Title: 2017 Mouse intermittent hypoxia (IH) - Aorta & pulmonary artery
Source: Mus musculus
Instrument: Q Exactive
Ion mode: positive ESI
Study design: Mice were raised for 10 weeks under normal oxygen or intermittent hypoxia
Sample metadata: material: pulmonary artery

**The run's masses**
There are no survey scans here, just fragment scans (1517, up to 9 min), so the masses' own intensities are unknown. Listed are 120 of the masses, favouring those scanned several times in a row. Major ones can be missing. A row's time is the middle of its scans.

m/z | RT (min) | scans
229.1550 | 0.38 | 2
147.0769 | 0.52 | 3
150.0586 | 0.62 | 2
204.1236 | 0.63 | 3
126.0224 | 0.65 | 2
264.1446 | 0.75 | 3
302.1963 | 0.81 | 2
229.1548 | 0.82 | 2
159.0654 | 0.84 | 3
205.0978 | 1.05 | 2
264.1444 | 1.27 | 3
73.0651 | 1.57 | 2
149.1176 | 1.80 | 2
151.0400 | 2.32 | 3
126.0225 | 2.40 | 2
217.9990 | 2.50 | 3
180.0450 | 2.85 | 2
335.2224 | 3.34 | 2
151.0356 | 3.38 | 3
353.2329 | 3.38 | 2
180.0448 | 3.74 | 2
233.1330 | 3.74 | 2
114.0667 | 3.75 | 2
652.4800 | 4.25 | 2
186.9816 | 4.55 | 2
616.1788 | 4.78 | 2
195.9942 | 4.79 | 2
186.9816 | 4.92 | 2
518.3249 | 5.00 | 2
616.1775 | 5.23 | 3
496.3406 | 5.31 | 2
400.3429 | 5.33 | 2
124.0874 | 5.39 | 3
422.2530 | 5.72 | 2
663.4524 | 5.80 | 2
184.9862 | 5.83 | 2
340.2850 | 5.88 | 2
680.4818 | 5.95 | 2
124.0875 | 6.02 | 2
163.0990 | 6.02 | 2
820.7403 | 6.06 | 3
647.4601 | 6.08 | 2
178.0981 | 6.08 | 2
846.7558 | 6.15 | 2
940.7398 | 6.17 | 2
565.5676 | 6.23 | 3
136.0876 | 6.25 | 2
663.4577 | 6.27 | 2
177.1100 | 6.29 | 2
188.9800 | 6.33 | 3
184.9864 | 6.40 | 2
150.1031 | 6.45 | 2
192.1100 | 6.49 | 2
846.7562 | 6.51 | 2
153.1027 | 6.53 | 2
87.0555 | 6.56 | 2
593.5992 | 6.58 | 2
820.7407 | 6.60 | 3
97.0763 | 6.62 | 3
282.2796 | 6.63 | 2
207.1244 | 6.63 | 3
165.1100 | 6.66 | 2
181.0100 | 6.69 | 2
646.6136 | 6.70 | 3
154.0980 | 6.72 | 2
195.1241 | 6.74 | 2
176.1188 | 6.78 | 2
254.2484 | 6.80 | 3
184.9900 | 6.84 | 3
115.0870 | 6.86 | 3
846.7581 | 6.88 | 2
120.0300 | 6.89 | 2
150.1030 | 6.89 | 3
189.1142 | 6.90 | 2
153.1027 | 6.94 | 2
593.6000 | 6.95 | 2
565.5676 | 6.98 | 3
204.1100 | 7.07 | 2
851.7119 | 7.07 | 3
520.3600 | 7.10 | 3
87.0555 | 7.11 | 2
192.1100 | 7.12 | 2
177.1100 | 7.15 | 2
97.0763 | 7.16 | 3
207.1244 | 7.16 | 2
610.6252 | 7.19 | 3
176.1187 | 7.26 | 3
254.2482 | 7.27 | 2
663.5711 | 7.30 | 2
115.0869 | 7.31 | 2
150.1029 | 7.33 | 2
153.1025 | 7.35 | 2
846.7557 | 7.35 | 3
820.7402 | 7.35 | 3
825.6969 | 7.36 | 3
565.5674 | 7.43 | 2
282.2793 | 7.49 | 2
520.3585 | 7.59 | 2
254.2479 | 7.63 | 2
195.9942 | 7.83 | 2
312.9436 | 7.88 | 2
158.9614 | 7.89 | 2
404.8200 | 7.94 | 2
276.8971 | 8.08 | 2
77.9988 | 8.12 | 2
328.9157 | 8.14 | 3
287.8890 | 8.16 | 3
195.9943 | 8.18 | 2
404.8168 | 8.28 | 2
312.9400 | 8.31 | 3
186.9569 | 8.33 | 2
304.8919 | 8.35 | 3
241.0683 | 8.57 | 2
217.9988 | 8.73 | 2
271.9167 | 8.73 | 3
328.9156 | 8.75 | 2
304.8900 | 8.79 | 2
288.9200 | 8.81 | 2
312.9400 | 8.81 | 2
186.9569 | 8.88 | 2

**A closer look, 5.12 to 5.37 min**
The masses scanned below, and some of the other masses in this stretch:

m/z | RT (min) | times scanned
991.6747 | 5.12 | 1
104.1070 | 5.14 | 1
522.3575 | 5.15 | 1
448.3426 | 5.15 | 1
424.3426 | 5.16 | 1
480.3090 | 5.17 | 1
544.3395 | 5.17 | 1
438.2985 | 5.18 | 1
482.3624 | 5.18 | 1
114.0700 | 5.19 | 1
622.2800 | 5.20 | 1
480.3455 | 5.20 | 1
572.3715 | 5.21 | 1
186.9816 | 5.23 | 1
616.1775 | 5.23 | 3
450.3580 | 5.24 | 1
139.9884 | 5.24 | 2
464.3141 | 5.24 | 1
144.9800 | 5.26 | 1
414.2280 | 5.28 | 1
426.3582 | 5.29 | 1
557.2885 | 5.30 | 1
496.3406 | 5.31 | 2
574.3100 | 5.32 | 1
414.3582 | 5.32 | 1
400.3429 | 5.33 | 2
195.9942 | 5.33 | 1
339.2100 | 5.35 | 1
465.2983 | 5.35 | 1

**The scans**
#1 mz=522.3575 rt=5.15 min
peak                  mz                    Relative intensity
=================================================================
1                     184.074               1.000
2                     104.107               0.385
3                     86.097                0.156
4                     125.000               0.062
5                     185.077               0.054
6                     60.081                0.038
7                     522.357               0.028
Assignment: Lipid: LPC 18:1 (C26H52NO7P, [M+H]+).
Peak assignments: 86.097: C5H12N+ | 104.107: C5H14NO+ | 125.000: C2H6O4P+ | 184.074: C5H15NO4P+ | 522.357: C26H53NO7P+ precursor

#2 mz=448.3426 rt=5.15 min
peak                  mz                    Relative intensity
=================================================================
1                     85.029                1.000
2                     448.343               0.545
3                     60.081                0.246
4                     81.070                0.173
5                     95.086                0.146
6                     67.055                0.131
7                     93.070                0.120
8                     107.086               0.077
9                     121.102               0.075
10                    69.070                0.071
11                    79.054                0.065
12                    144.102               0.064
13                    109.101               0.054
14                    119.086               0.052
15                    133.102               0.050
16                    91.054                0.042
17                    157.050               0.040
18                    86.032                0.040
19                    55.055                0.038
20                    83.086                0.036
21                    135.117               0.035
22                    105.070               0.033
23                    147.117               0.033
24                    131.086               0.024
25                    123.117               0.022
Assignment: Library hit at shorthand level: CAR 20:4 | C27H45NO4 | [M+H]+.
Peak assignments: 55.055: C4H7+ | 60.081: C3H10N+ | 67.055: C5H7+ | 69.070: C5H9+ | 79.054: C6H7+ | 81.070: C6H9+ | 83.086: C6H11+ | 85.029: C4H5O2+ | 91.054: C7H7+ | 93.070: C7H9+ | 95.086: C7H11+ | 105.070: C8H9+ | 107.086: C8H11+ | 109.101: C8H13+ | 119.086: C9H11+ | 121.102: C9H13+ | 123.117: C9H15+ | 131.086: C10H11+ | 133.102: C10H13+ | 135.117: C10H15+ | 144.102: C7H14NO2+ | 147.117: C11H15+ | 157.050: C7H9O4+ | 448.343: C27H46NO4+ precursor

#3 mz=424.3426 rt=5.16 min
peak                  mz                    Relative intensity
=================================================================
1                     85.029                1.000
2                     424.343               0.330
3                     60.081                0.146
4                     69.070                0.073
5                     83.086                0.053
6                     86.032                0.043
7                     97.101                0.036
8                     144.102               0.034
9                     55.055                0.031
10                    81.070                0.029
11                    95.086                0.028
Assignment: Ion formula C25H46NO4+; adduct and structure open. (p = 1.00). Likely class: Fatty Acyls.
Peak assignments: 60.081: C3H10N+ | 69.070: C5H9+ | 83.086: C6H11+ | 85.029: C4H5O2+ | 424.343: C25H46NO4+ precursor

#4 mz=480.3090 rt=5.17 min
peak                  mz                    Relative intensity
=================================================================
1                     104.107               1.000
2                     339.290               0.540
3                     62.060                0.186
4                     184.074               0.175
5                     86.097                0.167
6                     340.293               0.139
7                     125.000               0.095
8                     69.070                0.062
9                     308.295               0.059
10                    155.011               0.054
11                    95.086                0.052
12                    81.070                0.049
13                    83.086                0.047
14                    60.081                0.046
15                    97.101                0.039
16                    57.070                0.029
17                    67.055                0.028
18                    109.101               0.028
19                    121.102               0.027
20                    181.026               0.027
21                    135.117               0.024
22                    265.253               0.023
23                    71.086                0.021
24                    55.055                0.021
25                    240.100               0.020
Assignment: Ion formula C23H47NO7P+; adduct and structure open. (p = 1.00).
Peak assignments: 60.081: C3H10N+ | 62.060: C2H8NO+ | 69.070: C5H9+ | 81.070: C6H9+ | 83.086: C6H11+ | 86.097: C5H12N+ | 95.086: C7H11+ | 104.107: C5H14NO+ | 125.000: C2H6O4P+ | 155.011: C3H8O5P+ | 184.074: C5H15NO4P+ | 308.295: C20H38NO+ | 339.290: C21H39O3+

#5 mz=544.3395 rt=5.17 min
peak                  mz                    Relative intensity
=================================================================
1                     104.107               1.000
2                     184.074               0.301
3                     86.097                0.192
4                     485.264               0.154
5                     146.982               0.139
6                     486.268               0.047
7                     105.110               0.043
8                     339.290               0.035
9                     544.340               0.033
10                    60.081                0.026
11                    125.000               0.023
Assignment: Comes out with scan 1, and together they fit one molecule, C26H52NO7P, as [M+H]+ there and [M+Na]+ here. C26H52NO7P, [M+Na]+: LPC 18:1 or an isomer (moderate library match).
Peak assignments: 86.097: C5H12N+ | 104.107: C5H14NO+ | 146.982: C2H5NaO4P+ | 339.290: C21H39O3+ | 485.264: C23H43NaO7P+ | 544.340: C26H52NNaO7P+ precursor

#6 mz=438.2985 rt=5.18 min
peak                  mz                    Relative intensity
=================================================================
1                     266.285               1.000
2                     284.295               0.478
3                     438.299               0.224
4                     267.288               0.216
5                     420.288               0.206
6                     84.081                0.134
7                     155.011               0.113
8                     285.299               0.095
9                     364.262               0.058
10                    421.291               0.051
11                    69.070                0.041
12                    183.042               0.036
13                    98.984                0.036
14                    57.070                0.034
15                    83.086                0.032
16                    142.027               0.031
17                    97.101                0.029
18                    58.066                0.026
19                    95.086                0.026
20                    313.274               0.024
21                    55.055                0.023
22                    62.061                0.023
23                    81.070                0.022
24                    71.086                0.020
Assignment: Level 3: C21H44NO6P | [M+H]+ | LPE O-16:1 or isomer.
Peak assignments: 81.070: C6H9+ | 83.086: C6H11+ | 84.081: C5H10N+ | 95.086: C7H11+ | 97.101: C7H13+ | 98.984: H4O4P+ | 142.027: C2H9NO4P+ | 155.011: C3H8O5P+ | 266.285: C18H36N+ | 284.295: C18H38NO+ | 364.262: C18H39NO4P+ | 420.288: C21H43NO5P+ | 438.299: C21H45NO6P+ precursor

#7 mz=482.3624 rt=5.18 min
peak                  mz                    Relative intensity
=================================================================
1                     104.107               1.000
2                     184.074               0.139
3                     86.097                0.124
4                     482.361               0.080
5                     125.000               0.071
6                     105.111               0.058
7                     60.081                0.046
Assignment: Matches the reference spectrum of LPC O-16:0: C24H52NO6P, ion [M+H]+.
Peak assignments: 60.081: C3H10N+ | 86.097: C5H12N+ | 104.107: C5H14NO+ | 125.000: C2H6O4P+ | 184.074: C5H15NO4P+ | 482.361: C24H53NO6P+ precursor

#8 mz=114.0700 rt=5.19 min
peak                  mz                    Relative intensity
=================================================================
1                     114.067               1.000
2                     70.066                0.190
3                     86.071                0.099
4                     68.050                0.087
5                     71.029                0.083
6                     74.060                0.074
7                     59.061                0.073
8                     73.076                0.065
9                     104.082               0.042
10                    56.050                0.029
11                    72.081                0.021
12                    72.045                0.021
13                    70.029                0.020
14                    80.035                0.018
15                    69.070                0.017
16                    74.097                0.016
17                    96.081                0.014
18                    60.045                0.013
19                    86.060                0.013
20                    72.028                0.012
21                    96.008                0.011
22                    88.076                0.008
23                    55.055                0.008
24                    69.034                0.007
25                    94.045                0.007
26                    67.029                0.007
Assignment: No confident match or formula.

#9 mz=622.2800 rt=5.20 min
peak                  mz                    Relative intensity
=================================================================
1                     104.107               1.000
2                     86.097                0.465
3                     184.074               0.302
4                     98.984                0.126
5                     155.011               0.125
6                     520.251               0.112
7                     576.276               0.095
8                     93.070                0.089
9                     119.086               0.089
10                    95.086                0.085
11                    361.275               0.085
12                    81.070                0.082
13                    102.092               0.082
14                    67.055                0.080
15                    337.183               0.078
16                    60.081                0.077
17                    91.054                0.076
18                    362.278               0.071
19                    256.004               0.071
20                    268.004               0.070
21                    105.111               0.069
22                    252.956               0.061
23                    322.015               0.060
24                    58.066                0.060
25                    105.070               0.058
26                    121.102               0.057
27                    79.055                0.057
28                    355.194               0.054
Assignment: Low-mass fragments fit 121.102 C9H13+, 119.086 C9H11+, 105.070 C8H9+, 104.107 C5H14NO+, 102.092 C5H12NO+, 95.086 C7H11+, 93.070 C7H9+, 91.054 C7H7+, 86.097 C5H12N+, 81.070 C6H9+, 79.055 C6H7+, 67.055 C5H7+, 60.081 C3H10N+, 58.066 C3H8N+. Commonly read as 104.107 (choline), though other structures fit.

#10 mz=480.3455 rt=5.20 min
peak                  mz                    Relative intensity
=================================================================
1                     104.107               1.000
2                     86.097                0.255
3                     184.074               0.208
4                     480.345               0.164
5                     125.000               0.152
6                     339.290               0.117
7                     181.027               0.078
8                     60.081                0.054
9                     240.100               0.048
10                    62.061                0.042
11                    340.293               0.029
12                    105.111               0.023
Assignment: Ion formula C24H51NO6P+; adduct and structure open. (p = 1.00).
Peak assignments: 60.081: C3H10N+ | 62.061: C2H8NO+ | 86.097: C5H12N+ | 104.107: C5H14NO+ | 125.000: C2H6O4P+ | 181.027: C5H10O5P+ | 184.074: C5H15NO4P+ | 240.100: C8H19NO5P+ | 339.290: C21H39O3+ | 480.345: C24H51NO6P+ precursor

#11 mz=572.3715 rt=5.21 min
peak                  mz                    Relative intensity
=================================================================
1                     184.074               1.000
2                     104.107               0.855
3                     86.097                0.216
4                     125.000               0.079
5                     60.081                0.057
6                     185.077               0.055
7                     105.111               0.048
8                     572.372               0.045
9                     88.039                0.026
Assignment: Lipid: LPC 22:4 (C30H54NO7P, [M+H]+). Double-bond position and branching are not determined.
Peak assignments: 60.081: C3H10N+ | 86.097: C5H12N+ | 104.107: C5H14NO+ | 125.000: C2H6O4P+ | 184.074: C5H15NO4P+ | 572.372: C30H55NO7P+ precursor

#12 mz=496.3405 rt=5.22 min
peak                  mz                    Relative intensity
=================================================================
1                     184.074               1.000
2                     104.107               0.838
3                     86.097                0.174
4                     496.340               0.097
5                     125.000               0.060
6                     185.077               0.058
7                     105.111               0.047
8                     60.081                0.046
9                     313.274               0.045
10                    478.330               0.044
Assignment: lysophosphatidylcholine; LPC 16:0; C24H50NO7P; [M+H]+. The spectrum gives chain length, not branching or attachment site.
Peak assignments: 60.081: C3H10N+ | 86.097: C5H12N+ | 104.107: C5H14NO+ | 125.000: C2H6O4P+ | 184.074: C5H15NO4P+ | 313.274: C19H37O3+ | 478.330: C24H49NO6P+ | 496.340: C24H51NO7P+ precursor

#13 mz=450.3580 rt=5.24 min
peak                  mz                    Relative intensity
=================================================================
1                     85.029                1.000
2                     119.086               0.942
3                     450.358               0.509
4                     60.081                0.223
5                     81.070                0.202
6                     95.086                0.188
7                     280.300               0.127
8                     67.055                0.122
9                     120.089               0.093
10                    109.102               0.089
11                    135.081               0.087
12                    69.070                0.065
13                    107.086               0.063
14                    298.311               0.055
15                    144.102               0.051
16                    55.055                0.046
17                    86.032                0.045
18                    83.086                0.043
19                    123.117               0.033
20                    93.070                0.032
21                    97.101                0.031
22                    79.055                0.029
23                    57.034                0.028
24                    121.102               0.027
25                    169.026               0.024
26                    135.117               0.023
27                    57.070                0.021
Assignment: Level 3: related to CAR 20:4, with +H2 (+2.0157 Da). Ion C27H48NO4+, neutral C27H47NO4. Likely change: two more hydrogens (a reduced form). Treat the relationship as a lead only.
Peak assignments: 55.055: C4H7+ | 57.034: C3H5O+ | 57.070: C4H9+ | 60.081: C3H10N+ | 67.055: C5H7+ | 69.070: C5H9+ | 79.055: C6H7+ | 81.070: C6H9+ | 83.086: C6H11+ | 85.029: C4H5O2+ | 93.070: C7H9+ | 95.086: C7H11+ | 97.101: C7H13+ | 107.086: C8H11+ | 109.102: C8H13+ | 119.086: C9H11+ | 121.102: C9H13+ | 123.117: C9H15+ | 135.081: C9H11O+ | 135.117: C10H15+ | 144.102: C7H14NO2+ | 450.358: C27H48NO4+ precursor

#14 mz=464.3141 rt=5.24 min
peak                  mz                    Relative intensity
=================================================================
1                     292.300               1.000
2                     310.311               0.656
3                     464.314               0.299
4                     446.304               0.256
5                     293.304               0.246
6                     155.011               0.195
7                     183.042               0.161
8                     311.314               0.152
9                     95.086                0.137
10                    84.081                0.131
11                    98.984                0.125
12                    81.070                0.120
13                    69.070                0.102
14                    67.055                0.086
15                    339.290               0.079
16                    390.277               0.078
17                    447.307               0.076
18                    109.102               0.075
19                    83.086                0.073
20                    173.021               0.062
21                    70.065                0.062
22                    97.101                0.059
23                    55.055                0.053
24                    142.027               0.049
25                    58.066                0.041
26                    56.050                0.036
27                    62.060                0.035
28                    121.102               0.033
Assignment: Ion C23H47NO6P+, likely [M+H]+ of C23H46NO6P; structure open. (p = 0.96).
Peak assignments: 55.055: C4H7+ | 58.066: C3H8N+ | 67.055: C5H7+ | 69.070: C5H9+ | 70.065: C4H8N+ | 81.070: C6H9+ | 83.086: C6H11+ | 84.081: C5H10N+ | 95.086: C7H11+ | 97.101: C7H13+ | 98.984: H4O4P+ | 109.102: C8H13+ | 142.027: C2H9NO4P+ | 155.011: C3H8O5P+ | 173.021: C3H10O6P+ | 183.042: C5H12O5P+ | 292.300: C20H38N+ | 310.311: C20H40NO+ | 339.290: C21H39O3+ | 390.277: C20H41NO4P+ | 446.304: C23H45NO5P+ | 464.314: C23H47NO6P+ precursor
Candidates for C23H46NO6P [M+H]+, with the chance of each: 0.13 CCCCCC=CCC=CCCCCCCCCNCCOP(=O)(O)OCC(O)CO (in silico) | 0.87 something else

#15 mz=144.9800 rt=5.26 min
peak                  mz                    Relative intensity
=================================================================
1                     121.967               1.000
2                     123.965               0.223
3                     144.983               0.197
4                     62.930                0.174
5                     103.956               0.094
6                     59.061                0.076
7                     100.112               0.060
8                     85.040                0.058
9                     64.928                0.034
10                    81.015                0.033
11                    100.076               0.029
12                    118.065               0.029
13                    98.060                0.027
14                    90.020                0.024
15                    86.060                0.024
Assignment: Not annotated.

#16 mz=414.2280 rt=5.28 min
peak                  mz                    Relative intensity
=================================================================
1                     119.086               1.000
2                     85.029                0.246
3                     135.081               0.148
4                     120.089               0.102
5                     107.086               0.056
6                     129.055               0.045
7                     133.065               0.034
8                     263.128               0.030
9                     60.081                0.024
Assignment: Ion formula C24H32NO5+; adduct and structure open. (p = 0.96).
Peak assignments: 85.029: C4H5O2+ | 107.086: C8H11+ | 119.086: C9H11+ | 129.055: C6H9O3+ | 135.081: C9H11O+

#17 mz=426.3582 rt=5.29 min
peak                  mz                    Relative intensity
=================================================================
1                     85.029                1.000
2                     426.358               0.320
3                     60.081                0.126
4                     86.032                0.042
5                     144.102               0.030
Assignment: Ion formula C25H48NO4+; adduct and structure open. (p = 1.00).
Peak assignments: 60.081: C3H10N+ | 85.029: C4H5O2+ | 426.358: C25H48NO4+ precursor

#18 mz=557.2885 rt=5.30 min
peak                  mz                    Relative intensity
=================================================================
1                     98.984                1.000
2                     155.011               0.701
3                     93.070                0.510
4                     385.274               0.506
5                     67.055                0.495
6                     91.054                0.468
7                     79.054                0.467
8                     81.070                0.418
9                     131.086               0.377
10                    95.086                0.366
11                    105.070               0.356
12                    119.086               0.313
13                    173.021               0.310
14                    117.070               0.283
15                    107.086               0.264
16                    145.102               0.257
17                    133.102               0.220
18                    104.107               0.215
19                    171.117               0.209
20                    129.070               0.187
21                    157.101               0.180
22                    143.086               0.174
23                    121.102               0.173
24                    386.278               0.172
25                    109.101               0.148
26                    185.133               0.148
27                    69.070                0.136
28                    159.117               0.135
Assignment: A weak lead: LPG 22:6, C28H45O9P, [M+H]+. (p = 0.63).
Peak assignments: 67.055: C5H7+ | 69.070: C5H9+ | 79.054: C6H7+ | 81.070: C6H9+ | 91.054: C7H7+ | 93.070: C7H9+ | 95.086: C7H11+ | 98.984: H4O4P+ | 105.070: C8H9+ | 107.086: C8H11+ | 109.101: C8H13+ | 117.070: C9H9+ | 119.086: C9H11+ | 121.102: C9H13+ | 129.070: C10H9+ | 131.086: C10H11+ | 133.102: C10H13+ | 143.086: C11H11+ | 145.102: C11H13+ | 155.011: C3H8O5P+ | 157.101: C12H13+ | 159.117: C12H15+ | 171.117: C13H15+ | 173.021: C3H10O6P+ | 185.133: C14H17+ | 385.274: C25H37O3+

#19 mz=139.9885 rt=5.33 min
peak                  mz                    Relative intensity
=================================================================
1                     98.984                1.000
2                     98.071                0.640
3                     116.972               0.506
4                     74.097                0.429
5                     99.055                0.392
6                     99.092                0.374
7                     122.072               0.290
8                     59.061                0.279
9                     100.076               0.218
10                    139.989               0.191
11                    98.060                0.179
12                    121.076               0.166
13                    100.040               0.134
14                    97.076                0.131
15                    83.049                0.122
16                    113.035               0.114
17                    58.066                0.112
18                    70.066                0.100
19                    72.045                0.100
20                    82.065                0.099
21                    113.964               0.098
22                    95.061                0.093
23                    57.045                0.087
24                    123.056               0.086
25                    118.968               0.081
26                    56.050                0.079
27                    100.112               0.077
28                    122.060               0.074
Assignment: Not annotated.

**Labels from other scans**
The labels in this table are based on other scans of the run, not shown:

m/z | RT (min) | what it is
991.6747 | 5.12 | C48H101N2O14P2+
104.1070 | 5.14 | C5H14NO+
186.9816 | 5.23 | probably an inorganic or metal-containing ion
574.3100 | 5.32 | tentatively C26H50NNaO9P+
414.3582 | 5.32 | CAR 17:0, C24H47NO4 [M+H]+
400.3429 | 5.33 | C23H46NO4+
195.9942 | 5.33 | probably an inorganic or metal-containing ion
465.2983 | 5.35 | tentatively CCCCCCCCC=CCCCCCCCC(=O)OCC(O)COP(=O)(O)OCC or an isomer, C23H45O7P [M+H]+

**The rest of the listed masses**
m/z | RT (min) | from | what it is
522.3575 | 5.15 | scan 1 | LPC 18:1, C26H52NO7P [M+H]+
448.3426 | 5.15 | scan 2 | putatively CAR 20:4, C27H45NO4 [M+H]+
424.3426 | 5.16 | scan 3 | C25H46NO4+
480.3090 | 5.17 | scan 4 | C23H47NO7P+
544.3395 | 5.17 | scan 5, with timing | probably [M+Na]+ of the molecule that gives 522.3575 (LPC 18:1)
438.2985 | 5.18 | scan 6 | tentatively LPE O-16:1 or an isomer, C21H44NO6P [M+H]+
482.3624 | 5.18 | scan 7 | putatively LPC O-16:0, C24H52NO6P [M+H]+
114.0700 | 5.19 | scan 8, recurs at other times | no label (perhaps background, or a peak's tail)
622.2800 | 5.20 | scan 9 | no label
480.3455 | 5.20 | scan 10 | C24H51NO6P+
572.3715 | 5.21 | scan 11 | LPC 22:4, C30H54NO7P [M+H]+
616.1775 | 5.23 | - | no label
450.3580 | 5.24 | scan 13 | C27H48NO4+
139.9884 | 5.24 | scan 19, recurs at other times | no label (perhaps background, or a peak's tail)
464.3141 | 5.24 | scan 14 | probably C23H46NO6P [M+H]+
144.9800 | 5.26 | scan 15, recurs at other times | no label (perhaps background, or a peak's tail)
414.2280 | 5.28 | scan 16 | C24H32NO5+
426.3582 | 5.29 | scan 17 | C25H48NO4+
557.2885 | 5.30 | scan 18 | tentatively LPG 22:6, C28H45O9P [M+H]+
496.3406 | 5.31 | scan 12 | LPC 16:0, C24H50NO7P [M+H]+
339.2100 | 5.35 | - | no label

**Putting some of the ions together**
- At 5.15 min, 2 masses probably come from one molecule, LPC 18:1 (C26H52NO7P): 522.3575 [M+H]+ and 544.3395 [M+Na]+.